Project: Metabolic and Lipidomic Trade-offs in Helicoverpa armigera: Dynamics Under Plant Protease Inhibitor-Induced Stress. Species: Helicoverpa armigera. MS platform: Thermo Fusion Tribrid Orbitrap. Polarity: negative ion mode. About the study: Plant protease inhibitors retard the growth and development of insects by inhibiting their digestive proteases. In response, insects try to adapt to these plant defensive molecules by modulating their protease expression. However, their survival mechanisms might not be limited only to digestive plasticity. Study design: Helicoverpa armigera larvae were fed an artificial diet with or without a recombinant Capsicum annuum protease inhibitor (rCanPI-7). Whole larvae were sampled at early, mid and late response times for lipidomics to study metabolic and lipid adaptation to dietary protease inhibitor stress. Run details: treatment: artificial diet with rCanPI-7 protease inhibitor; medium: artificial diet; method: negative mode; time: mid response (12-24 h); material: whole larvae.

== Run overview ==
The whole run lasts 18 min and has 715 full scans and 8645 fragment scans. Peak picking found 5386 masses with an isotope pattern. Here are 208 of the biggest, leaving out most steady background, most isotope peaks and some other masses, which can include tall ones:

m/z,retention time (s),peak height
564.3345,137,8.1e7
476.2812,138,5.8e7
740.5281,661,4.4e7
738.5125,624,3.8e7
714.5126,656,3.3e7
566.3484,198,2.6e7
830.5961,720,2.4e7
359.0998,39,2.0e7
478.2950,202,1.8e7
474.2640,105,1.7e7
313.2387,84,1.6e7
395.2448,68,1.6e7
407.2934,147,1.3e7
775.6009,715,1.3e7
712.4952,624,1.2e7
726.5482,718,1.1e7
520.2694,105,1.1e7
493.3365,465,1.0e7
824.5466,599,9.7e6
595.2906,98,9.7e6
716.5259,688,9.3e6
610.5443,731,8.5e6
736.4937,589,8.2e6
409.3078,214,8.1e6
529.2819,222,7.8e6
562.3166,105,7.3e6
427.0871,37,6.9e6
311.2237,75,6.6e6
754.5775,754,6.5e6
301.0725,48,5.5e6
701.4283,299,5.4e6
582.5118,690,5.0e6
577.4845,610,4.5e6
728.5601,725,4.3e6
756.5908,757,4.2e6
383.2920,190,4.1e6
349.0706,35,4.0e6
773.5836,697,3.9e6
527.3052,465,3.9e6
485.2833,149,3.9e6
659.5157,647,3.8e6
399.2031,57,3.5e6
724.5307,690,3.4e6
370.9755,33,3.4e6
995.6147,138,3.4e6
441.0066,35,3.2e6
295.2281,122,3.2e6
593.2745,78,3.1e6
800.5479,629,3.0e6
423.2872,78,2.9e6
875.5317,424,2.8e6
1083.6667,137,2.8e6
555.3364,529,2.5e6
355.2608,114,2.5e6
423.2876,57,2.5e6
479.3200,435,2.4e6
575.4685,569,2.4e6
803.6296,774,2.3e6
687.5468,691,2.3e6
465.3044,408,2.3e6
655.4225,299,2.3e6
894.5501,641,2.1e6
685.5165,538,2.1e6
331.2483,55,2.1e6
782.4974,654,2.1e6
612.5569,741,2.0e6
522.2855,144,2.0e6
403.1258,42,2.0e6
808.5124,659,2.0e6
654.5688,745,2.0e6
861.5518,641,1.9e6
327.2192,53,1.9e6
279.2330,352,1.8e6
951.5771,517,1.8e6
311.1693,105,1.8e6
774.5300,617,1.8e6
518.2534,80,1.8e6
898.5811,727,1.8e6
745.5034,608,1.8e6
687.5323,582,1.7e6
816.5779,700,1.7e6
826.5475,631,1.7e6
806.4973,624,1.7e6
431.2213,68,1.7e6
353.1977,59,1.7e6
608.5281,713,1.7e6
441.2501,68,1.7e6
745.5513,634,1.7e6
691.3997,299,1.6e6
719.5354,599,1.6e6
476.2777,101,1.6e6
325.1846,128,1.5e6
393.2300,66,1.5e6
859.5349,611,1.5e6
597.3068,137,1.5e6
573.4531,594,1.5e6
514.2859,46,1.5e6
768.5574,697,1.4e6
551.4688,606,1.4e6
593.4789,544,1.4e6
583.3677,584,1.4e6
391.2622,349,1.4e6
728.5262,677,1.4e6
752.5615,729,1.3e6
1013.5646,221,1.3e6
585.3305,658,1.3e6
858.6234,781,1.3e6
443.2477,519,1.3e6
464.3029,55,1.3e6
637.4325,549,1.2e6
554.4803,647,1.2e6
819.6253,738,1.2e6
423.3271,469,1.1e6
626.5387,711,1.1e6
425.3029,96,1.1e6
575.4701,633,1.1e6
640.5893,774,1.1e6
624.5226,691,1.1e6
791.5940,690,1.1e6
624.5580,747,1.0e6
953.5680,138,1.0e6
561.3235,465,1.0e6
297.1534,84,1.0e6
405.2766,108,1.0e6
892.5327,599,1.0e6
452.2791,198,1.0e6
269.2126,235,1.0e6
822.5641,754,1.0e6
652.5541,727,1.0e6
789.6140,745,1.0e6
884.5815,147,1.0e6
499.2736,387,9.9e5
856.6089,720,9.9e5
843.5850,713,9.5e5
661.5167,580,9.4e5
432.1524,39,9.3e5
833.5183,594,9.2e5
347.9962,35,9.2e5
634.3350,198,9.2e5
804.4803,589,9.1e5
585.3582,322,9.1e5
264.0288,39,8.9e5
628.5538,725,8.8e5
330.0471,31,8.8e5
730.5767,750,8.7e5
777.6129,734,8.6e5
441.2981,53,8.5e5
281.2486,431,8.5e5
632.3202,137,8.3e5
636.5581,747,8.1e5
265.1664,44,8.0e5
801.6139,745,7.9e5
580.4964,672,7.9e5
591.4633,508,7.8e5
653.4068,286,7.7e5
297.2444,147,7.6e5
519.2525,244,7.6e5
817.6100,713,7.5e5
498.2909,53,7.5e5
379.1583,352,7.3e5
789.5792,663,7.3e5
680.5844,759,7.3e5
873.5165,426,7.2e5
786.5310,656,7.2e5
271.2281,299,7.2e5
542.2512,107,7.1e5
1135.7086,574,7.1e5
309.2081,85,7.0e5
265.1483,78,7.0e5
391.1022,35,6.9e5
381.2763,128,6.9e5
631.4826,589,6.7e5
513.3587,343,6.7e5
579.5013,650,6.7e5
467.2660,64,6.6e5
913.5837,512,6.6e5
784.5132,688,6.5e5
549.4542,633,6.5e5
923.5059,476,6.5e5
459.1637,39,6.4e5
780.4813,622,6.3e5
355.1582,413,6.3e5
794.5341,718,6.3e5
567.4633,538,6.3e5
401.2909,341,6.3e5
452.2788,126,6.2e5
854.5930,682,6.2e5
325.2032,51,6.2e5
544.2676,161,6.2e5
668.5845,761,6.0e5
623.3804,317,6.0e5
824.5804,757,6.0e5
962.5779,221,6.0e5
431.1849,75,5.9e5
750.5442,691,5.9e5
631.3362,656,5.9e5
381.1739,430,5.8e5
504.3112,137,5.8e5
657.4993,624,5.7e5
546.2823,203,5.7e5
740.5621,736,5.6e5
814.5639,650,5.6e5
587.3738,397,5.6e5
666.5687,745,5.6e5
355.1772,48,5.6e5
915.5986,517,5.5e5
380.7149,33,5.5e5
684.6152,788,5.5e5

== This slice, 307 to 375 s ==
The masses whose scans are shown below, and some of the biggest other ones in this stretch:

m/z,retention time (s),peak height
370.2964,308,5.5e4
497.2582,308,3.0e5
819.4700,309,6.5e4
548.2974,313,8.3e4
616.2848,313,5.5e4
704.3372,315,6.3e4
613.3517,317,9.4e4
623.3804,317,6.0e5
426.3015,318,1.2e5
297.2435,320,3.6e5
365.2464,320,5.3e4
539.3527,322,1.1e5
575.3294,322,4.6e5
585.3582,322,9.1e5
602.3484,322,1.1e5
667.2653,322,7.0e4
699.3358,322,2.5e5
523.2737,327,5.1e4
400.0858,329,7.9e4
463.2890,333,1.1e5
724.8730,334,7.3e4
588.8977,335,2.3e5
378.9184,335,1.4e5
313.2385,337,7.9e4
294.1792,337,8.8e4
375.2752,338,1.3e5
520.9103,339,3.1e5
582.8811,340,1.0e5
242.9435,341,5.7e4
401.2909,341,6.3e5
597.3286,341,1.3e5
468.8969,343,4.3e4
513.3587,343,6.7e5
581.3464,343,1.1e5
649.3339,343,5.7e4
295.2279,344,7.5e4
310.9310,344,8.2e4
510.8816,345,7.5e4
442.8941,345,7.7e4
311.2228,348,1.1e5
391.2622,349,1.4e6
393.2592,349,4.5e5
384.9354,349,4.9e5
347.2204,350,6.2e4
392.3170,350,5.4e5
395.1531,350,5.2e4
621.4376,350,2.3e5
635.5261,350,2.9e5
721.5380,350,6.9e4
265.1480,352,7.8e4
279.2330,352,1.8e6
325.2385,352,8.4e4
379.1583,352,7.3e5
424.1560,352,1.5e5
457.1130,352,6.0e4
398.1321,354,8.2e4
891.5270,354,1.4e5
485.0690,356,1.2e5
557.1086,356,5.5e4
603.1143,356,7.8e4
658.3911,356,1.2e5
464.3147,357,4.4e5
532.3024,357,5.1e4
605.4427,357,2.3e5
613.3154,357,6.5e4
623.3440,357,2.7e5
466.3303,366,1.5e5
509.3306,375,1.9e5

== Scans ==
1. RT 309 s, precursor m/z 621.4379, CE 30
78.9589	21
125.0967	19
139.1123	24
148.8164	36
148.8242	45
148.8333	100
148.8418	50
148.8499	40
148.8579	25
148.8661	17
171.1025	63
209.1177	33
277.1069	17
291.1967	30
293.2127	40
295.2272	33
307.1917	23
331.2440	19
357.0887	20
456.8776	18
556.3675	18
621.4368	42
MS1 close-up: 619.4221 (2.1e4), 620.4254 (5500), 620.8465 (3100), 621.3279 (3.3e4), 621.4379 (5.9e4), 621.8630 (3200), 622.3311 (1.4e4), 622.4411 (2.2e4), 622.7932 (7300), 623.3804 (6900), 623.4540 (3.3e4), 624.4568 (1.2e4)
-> Tentative composition C36H61O8-. Some main peaks are unassigned, so the spectrum may be mixed.

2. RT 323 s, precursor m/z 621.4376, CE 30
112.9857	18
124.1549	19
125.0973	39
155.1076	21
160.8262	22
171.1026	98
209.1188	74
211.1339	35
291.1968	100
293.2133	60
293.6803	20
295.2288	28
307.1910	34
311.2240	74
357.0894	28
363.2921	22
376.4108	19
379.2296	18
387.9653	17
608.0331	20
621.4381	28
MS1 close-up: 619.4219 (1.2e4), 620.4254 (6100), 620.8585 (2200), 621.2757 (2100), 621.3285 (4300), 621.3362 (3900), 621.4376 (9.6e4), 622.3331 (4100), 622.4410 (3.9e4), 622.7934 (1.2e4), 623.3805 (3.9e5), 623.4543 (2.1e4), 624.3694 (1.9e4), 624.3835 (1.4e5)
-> Tentative composition C36H61O8-.
Peak formulas, by exact mass:
m/z 621.4381 C36H61O8- precursor
m/z 363.2921 C23H39O3-
m/z 311.2240 C18H31O4-
m/z 307.1910 C18H27O4-
m/z 295.2288 C18H31O3-
m/z 293.2133 C18H29O3-
m/z 291.1968 C18H27O3-
m/z 211.1339 C12H19O3-
m/z 209.1188 C12H17O3-
m/z 171.1026 C9H15O3-
m/z 155.1076 C9H15O2-
m/z 125.0973 C8H13O-

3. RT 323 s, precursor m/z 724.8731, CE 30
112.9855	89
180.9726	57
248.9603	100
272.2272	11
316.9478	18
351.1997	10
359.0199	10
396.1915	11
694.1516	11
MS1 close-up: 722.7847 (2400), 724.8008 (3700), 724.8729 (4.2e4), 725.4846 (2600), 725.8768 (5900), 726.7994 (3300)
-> Reads as salt cluster ion (C11H7O18F6Na8-).

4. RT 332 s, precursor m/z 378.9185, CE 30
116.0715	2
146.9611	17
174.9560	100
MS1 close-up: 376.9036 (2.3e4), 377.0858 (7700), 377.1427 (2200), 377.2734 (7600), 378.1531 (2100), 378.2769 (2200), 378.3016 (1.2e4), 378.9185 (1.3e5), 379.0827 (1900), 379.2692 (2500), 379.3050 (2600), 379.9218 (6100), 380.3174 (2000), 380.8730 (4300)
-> Likely inorganic or metal-containing ion.

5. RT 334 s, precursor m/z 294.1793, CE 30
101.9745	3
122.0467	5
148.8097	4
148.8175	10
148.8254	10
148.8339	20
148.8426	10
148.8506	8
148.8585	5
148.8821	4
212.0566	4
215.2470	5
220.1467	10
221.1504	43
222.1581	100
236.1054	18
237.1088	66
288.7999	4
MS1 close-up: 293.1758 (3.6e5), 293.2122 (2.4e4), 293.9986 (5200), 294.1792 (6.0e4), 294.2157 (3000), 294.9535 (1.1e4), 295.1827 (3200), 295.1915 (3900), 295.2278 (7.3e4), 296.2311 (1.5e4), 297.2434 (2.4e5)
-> Composition C17H25O4-; not identified further. What was isolated is the M+1 isotope of that ion.

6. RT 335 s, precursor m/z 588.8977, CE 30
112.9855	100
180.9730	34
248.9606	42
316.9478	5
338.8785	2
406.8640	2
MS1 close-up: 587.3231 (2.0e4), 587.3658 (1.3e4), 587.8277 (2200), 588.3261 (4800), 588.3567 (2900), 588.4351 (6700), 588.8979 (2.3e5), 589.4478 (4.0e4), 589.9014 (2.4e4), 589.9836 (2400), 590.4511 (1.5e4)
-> Likely inorganic or metal-containing ion.

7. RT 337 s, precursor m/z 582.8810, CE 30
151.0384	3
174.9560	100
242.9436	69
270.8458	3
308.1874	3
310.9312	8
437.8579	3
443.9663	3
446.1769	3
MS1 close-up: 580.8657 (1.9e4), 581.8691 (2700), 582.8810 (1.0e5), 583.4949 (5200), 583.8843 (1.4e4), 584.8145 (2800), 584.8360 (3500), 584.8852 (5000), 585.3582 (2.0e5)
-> Likely inorganic or metal-containing ion.

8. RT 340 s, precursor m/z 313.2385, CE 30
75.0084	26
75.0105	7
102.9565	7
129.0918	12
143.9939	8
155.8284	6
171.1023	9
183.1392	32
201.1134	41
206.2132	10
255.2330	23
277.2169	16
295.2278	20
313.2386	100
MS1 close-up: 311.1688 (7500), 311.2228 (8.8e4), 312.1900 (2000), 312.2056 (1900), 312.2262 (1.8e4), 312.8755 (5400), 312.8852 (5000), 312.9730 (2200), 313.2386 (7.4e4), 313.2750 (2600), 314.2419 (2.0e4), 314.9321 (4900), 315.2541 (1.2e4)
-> Likely the lipid FA 18:1;O2 (C18H34O4, [M-H]-).
Peak formulas, by exact mass:
m/z 313.2386 C18H33O4- precursor
m/z 295.2278 C18H31O3- (loss of H2O)
m/z 277.2169 C18H29O2- (loss of 2 H2O)
m/z 255.2330 C16H31O2- (loss of C2H2O2)
m/z 201.1134 C10H17O4- (loss of C8H16)
m/z 183.1392 C11H19O2- (loss of C7H14O2)
m/z 171.1023 C9H15O3- (loss of C9H18O)
m/z 129.0918 C7H13O2- (loss of C11H20O2)
m/z 75.0084 C2H3O3-

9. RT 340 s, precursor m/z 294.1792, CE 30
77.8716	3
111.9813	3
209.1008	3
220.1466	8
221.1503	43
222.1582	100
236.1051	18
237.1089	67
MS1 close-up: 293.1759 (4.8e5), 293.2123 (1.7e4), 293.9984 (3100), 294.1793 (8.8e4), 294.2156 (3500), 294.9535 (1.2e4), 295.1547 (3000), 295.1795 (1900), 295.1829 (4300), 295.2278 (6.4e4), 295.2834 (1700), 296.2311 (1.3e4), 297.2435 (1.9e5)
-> Composition C17H25O4-; not identified further. What was isolated is the M+1 isotope of that ion.

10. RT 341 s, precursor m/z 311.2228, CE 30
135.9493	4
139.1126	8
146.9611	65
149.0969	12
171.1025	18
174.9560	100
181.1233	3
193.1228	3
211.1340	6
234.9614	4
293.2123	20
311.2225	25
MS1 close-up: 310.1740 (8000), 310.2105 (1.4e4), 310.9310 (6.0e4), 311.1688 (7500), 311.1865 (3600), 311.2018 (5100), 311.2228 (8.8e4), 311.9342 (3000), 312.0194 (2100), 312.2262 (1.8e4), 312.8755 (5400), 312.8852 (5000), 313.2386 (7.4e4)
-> Tentative composition C18H31O4-. Some main peaks are unassigned, so the spectrum may be mixed.

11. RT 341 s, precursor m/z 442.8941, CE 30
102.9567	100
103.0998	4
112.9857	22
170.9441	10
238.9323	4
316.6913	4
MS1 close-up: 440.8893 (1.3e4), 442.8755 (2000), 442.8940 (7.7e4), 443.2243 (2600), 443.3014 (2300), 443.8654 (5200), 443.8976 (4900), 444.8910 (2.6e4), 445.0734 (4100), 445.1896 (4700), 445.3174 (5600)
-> Likely inorganic or metal-containing ion.

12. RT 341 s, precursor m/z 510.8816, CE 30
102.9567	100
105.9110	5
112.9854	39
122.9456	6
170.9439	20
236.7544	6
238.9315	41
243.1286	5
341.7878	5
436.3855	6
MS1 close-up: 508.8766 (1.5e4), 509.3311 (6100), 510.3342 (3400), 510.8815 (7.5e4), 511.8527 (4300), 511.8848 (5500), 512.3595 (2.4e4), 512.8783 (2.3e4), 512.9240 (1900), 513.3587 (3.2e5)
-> Likely inorganic or metal-containing ion.

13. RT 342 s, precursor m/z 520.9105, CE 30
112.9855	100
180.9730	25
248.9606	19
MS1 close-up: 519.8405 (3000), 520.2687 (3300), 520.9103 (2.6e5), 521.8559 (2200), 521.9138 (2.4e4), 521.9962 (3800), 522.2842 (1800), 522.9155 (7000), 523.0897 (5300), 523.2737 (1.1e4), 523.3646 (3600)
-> Likely inorganic or metal-containing ion.

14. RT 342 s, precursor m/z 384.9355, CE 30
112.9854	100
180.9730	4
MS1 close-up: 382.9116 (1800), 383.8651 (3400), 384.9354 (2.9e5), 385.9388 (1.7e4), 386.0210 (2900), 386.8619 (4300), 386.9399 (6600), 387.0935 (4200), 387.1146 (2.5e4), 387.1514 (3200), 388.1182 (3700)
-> Reads as salt cluster ion (C6O6F9Na2-).

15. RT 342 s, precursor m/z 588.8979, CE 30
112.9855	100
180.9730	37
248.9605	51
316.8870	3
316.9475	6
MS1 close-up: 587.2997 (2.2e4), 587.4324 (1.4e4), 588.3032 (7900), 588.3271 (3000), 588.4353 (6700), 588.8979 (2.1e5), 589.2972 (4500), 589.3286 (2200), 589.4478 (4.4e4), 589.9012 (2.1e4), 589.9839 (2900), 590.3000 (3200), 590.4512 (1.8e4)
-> Likely inorganic or metal-containing ion.

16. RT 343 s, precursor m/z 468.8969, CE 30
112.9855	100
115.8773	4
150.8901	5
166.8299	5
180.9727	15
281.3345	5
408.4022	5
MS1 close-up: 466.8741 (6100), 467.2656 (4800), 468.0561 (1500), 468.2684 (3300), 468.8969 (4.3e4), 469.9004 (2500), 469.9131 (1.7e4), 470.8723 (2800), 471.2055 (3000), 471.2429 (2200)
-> Reads as salt cluster ion (C7H3O10F6Na3K-).

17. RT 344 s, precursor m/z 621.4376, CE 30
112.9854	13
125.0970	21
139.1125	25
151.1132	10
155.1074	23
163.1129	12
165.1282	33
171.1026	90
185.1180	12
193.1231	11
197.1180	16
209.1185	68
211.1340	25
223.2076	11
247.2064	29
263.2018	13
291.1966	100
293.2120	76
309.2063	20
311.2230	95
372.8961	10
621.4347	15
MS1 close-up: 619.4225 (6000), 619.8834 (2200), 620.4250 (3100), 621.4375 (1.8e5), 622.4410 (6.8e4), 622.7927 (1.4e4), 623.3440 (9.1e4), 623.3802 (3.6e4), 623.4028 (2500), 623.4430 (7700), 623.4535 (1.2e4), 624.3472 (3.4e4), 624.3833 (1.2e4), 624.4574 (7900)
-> Tentative composition C36H61O8-. A better scan would help confirm this.
Peak formulas, by exact mass:
m/z 621.4347 C36H61O8- precursor
m/z 311.2230 C18H31O4-
m/z 309.2063 C18H29O4-
m/z 293.2120 C18H29O3-
m/z 291.1966 C18H27O3-
m/z 263.2018 C17H27O2-
m/z 247.2064 C17H27O-
m/z 223.2076 C15H27O-
m/z 211.1340 C12H19O3-
m/z 209.1185 C12H17O3-
m/z 197.1180 C11H17O3-
m/z 193.1231 C12H17O2-
m/z 185.1180 C10H17O3-
m/z 171.1026 C9H15O3-
m/z 165.1282 C11H17O-
m/z 163.1129 C11H15O-
m/z 155.1074 C9H15O2-
m/z 151.1132 C10H15O-
m/z 139.1125 C9H15O-
m/z 125.0970 C8H13O-

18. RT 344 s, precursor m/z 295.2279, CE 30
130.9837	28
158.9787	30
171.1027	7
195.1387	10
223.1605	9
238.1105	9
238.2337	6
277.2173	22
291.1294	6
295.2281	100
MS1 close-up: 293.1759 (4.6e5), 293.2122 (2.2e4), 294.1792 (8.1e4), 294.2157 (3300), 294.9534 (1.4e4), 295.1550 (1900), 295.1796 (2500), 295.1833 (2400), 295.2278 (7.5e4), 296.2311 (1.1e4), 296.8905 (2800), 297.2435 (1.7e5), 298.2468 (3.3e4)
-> Composition C18H31O3-; not identified further.

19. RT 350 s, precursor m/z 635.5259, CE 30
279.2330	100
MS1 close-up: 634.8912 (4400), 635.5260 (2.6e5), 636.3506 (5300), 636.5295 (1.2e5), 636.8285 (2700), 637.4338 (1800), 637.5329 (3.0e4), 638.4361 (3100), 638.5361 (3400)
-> Tentative composition C39H71O6-. A better scan would help confirm this.
Peak formulas, by exact mass:
m/z 279.2330 C18H31O2-

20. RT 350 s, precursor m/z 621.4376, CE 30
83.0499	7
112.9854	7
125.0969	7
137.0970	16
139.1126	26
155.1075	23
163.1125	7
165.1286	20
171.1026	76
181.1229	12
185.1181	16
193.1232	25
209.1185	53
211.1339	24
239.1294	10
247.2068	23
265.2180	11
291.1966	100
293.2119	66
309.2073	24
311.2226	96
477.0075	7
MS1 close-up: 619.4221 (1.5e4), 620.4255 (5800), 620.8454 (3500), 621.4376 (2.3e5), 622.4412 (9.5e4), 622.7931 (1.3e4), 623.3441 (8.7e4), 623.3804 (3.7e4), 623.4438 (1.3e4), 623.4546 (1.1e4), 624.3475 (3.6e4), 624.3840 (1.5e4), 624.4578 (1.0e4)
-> Tentative composition C36H61O8-. A better scan would help confirm this.
Peak formulas, by exact mass:
m/z 311.2226 C18H31O4-
m/z 309.2073 C18H29O4-
m/z 293.2119 C18H29O3-
m/z 291.1966 C18H27O3-
m/z 265.2180 C17H29O2-
m/z 247.2068 C17H27O-
m/z 239.1294 C13H19O4-
m/z 211.1339 C12H19O3-
m/z 209.1185 C12H17O3-
m/z 193.1232 C12H17O2-
m/z 185.1181 C10H17O3-
m/z 181.1229 C11H17O2-
m/z 171.1026 C9H15O3-
m/z 165.1286 C11H17O-
m/z 163.1125 C11H15O-
m/z 155.1075 C9H15O2-
m/z 139.1126 C9H15O-
m/z 137.0970 C9H13O-
m/z 125.0969 C8H13O-
m/z 83.0499 C5H7O-

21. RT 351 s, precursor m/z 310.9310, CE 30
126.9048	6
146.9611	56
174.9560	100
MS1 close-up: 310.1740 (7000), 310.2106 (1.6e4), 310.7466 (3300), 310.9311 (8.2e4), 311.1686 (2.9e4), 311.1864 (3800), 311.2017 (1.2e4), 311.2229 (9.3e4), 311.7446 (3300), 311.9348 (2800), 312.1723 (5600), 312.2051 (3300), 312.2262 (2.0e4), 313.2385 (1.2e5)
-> Likely inorganic or metal-containing ion. A better scan would help confirm this. The spectrum may be mixed.

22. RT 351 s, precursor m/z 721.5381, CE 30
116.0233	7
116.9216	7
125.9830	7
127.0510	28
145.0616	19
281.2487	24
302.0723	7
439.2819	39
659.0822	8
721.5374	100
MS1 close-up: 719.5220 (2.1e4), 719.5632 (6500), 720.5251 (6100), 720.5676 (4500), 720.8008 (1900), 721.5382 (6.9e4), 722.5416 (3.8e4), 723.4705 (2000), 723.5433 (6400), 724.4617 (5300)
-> Tentative composition C41H73N2O8-.
Peak formulas, by exact mass:
m/z 721.5374 C41H73N2O8- precursor
m/z 439.2819 C23H39N2O6-
m/z 281.2487 C18H33O2-
m/z 145.0616 C5H9N2O3-
m/z 127.0510 C5H7N2O2-
m/z 125.9830 C4NO4-

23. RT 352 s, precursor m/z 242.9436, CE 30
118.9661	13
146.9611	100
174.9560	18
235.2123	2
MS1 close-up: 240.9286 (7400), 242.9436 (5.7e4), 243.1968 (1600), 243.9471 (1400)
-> Likely inorganic or metal-containing ion. A better scan would help confirm this.

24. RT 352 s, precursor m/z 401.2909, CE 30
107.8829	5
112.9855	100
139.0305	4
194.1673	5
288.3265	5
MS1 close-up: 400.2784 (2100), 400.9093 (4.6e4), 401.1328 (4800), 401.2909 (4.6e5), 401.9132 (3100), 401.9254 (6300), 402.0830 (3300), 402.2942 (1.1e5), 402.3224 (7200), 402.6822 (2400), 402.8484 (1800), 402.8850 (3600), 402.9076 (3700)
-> Tentative composition C22H41O6-. Some main peaks are unassigned, so the spectrum may be mixed.

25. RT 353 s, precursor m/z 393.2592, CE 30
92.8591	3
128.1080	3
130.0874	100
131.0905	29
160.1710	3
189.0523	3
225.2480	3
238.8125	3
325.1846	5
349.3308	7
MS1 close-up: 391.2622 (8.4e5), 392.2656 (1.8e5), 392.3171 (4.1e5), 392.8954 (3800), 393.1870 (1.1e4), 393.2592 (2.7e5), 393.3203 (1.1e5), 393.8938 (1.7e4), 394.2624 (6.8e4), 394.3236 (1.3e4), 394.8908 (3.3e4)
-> Ranked ion formulas (unconfirmed): C22H37N2O2S-, score 0.58. Top candidate: [M-H]- of C22H38N2O2S.

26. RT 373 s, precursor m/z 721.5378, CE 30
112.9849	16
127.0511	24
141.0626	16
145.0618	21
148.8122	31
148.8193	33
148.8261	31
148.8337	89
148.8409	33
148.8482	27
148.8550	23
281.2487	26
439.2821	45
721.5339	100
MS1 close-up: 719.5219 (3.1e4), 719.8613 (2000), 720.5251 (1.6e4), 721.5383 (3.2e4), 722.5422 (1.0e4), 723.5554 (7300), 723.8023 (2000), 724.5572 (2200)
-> Unknown.

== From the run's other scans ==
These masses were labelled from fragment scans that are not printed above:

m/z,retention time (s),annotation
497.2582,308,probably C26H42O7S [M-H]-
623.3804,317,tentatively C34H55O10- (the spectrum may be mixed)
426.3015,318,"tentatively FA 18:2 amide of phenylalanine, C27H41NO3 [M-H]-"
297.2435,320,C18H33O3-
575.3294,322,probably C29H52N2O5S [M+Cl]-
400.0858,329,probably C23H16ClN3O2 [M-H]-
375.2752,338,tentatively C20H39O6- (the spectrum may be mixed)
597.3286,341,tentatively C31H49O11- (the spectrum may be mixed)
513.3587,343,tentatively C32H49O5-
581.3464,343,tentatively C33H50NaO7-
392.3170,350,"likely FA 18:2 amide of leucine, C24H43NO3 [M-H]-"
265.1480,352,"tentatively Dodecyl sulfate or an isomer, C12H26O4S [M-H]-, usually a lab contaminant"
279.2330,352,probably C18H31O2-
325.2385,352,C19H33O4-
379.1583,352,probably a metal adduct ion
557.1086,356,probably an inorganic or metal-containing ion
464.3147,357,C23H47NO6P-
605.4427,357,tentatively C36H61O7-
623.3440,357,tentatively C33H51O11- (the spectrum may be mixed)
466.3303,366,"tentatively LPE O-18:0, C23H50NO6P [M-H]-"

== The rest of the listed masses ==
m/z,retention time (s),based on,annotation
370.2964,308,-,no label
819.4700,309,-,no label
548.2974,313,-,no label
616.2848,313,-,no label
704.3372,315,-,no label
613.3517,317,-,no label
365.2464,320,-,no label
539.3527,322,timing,probably [M-H]- of the molecule that gives 575.3294 (C29H52N2O5S)
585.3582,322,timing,probably [M+HCOO]- of the molecule that gives 575.3294 (C29H52N2O5S)
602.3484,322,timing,probably [M+NO3]- of the molecule that gives 575.3294 (C29H52N2O5S)
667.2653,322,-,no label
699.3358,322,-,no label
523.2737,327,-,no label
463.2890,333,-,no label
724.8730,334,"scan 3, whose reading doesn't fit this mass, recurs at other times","no label (perhaps background, or a peak's tail)"
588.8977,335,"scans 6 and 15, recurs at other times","probably an inorganic or metal-containing ion (perhaps background, or a peak's tail)"
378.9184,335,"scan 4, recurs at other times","probably an inorganic or metal-containing ion (perhaps background, or a peak's tail)"
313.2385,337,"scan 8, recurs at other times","likely FA 18:1;O2, C18H34O4 [M-H]- (perhaps background, or a peak's tail)"
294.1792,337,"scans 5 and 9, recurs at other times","perhaps an isotope peak of C17H25O4- (perhaps background, or a peak's tail)"
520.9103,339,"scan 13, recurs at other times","probably an inorganic or metal-containing ion (perhaps background, or a peak's tail)"
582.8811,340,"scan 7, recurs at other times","probably an inorganic or metal-containing ion (perhaps background, or a peak's tail)"
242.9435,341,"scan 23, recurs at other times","probably an inorganic or metal-containing ion (perhaps background, or a peak's tail)"
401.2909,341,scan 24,tentatively C22H41O6- (the spectrum may be mixed)
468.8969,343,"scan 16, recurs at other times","probably a salt cluster ion (perhaps background, or a peak's tail)"
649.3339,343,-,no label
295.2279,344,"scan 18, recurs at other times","probably C18H31O3- (perhaps background, or a peak's tail)"
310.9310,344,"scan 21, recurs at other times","probably an inorganic or metal-containing ion (perhaps background, or a peak's tail)"
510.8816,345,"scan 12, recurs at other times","probably an inorganic or metal-containing ion (perhaps background, or a peak's tail)"
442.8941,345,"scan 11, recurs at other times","probably an inorganic or metal-containing ion (perhaps background, or a peak's tail)"
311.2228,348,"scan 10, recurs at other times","tentatively C18H31O4- (the spectrum may be mixed) (perhaps background, or a peak's tail)"
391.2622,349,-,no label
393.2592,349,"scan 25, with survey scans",probably an isotope peak of 391.2622
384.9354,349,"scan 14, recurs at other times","probably a salt cluster ion (perhaps background, or a peak's tail)"
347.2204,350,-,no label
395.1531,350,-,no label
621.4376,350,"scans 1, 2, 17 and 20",tentatively C36H61O8- (the spectrum may be mixed)
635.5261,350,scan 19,tentatively C39H71O6-
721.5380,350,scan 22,tentatively C41H73N2O8-
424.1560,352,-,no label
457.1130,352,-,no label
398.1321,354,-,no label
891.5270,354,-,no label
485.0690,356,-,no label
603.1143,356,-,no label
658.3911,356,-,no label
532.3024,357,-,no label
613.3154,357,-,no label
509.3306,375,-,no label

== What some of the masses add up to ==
- At 322 s, 4 masses probably come from one molecule, C29H52N2O5S: 575.3294 [M+Cl]-, 539.3527 [M-H]-, 585.3582 [M+HCOO]- and 602.3484 [M+NO3]-.